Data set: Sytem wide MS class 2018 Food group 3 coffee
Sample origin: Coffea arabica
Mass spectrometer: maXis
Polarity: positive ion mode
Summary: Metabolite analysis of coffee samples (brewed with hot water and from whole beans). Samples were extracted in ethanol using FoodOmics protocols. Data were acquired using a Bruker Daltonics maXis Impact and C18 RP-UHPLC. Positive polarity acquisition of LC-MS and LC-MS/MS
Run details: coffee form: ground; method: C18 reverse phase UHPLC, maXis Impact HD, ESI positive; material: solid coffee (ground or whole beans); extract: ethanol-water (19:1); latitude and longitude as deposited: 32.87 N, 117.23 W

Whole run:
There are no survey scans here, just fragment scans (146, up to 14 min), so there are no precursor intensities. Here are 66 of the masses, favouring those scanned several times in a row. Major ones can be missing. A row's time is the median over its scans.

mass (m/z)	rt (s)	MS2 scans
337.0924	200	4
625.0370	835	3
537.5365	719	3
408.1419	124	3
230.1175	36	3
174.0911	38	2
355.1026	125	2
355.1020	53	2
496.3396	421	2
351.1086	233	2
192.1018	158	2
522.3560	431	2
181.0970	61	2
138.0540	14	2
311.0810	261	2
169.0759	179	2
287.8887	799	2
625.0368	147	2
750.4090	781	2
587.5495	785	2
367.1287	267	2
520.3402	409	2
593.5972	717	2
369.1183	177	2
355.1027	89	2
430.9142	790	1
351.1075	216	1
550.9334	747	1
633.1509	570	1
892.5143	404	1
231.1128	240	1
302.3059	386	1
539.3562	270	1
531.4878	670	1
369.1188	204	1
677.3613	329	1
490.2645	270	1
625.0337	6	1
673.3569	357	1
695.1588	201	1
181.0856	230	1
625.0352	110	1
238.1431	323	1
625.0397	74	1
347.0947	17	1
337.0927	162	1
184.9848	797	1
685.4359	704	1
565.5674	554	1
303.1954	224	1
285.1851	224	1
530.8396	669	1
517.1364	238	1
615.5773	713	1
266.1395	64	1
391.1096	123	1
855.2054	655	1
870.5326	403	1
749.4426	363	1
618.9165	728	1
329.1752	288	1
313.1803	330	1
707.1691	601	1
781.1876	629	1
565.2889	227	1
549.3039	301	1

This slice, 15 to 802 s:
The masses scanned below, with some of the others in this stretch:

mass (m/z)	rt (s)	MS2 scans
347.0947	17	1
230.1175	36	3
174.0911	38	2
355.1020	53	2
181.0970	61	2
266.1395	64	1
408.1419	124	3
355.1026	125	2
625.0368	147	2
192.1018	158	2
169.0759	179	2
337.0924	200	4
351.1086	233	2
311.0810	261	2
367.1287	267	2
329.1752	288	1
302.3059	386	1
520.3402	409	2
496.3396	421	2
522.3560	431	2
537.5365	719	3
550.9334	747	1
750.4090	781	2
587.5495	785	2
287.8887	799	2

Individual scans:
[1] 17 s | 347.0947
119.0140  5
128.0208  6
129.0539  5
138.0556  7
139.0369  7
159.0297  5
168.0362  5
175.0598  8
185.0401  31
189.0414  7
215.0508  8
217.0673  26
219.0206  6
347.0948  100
Ion formula probably C12H20NaO10+.
Peak assignments: m/z 129.0539 C6H9O3+; m/z 139.0369 C5H8NaO3+; m/z 175.0598 C7H11O5+ loss of C5H9NaO5; m/z 185.0401 C6H10NaO5+ loss of C6H10O5; m/z 215.0508 C7H12NaO6+ loss of C5H8O4; m/z 217.0673 C7H14NaO6+ loss of C5H6O4; m/z 347.0948 C12H20NaO10+ precursor

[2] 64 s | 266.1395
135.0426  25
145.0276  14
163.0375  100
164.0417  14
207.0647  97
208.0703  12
Tentatively Caffeoylcholine, C[N+](C)(C)CCOC(=O)C=Cc1ccc(O)c(O)c1 (C14H20NO4, [M]+).
Peak assignments: m/z 135.0426 C8H7O2+ loss of C6H13NO2; m/z 145.0276 C9H5O2+; m/z 163.0375 C9H7O3+ loss of C5H13NO; m/z 207.0647 C11H11O4+ loss of C3H9N
Ranked candidates for C14H20NO4 [M]+: Caffeoylcholine, C[N+](C)(C)CCOC(=O)C=Cc1ccc(O)c(O)c1 (69%); something else (31%)

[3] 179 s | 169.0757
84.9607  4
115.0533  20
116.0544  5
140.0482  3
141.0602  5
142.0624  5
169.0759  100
Tentatively Norharman, c1ccc2c(c1)[nH]c1cnccc12 (C11H8N2, [M+H]+). A better scan would help confirm this.
Peak assignments: m/z 115.0533 C9H7+ loss of C2H2N2; m/z 140.0482 C10H6N+ loss of CH3N; m/z 169.0759 C11H9N2+ precursor
Ranked candidates for C11H8N2 [M+H]+: Norharman, c1ccc2c(c1)[nH]c1cnccc12 (55%); 5-Carboline, c1ccc2c(c1)[nH]c1ccncc12 (4%); something else (41%)

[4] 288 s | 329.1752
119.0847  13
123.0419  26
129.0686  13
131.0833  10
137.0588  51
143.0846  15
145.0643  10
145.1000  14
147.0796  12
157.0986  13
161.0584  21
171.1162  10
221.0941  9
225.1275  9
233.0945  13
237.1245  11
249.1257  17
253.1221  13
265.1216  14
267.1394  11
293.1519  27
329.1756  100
C20H25O4+; most likely C20H24O4 as [M+H]+. No structure assigned.
Peak assignments: m/z 119.0847 C9H11+; m/z 129.0686 C10H9+; m/z 137.0588 C8H9O2+ loss of C12H16O2; m/z 143.0846 C11H11+ loss of C9H14O4; m/z 145.0643 C10H9O+ loss of C10H16O3; m/z 145.1000 C11H13+ loss of C9H12O4; m/z 147.0796 C10H11O+ loss of C10H14O3; m/z 161.0584 C10H9O2+ loss of C10H16O2; m/z 171.1162 C13H15+ loss of C7H10O4; m/z 225.1275 C16H17O+ loss of C4H8O3; m/z 233.0945 C17H13O+; m/z 249.1257 C18H17O+; m/z 253.1221 C17H17O2+ loss of C3H8O2; m/z 265.1216 C18H17O2+; m/z 293.1519 C20H21O2+ loss of 2 H2O; m/z 329.1756 C20H25O4+ precursor

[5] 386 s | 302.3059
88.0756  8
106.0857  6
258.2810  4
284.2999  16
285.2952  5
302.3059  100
Composition C18H40NO2+; not identified further. A better scan would help confirm this.

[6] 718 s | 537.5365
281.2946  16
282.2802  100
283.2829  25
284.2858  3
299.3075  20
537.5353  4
Ion formula probably C34H69N2O2+. A better scan would help confirm this.

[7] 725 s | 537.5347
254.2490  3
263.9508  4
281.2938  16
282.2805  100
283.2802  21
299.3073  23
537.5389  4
Ion formula probably C34H69N2O2+. A better scan would help confirm this.

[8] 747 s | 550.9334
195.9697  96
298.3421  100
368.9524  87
Likely inorganic or metal-containing ion.

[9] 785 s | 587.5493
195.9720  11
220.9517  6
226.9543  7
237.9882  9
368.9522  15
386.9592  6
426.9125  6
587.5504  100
Likely inorganic or metal-containing ion.

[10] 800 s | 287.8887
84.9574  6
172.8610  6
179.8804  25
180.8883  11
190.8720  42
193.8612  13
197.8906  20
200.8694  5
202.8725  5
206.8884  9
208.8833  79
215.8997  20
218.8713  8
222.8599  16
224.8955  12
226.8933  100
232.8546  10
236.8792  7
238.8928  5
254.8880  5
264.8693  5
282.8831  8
Likely inorganic or metal-containing ion.

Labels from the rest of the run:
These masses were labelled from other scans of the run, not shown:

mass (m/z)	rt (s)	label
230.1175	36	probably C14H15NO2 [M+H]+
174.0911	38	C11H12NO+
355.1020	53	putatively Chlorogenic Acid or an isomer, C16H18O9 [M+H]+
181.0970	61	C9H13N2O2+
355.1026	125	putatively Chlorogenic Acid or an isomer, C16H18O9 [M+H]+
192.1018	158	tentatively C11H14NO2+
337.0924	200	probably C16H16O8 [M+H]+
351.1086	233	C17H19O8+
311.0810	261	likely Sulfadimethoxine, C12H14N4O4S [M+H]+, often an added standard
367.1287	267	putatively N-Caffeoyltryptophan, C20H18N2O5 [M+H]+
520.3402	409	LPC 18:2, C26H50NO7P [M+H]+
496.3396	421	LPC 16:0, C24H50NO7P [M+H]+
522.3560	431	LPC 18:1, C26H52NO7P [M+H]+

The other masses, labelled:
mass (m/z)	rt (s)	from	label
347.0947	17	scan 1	tentatively C12H20NaO10+
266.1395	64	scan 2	tentatively Caffeoylcholine, C14H20NO4 [M]+
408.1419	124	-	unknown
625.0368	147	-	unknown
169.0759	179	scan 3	tentatively Norharman, C11H8N2 [M+H]+
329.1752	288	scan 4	probably C20H24O4 [M+H]+
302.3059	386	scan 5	probably C18H40NO2+
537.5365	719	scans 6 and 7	tentatively C34H69N2O2+
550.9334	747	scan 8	probably an inorganic or metal-containing ion
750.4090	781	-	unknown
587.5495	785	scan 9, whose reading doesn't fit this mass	unknown
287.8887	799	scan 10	probably an inorganic or metal-containing ion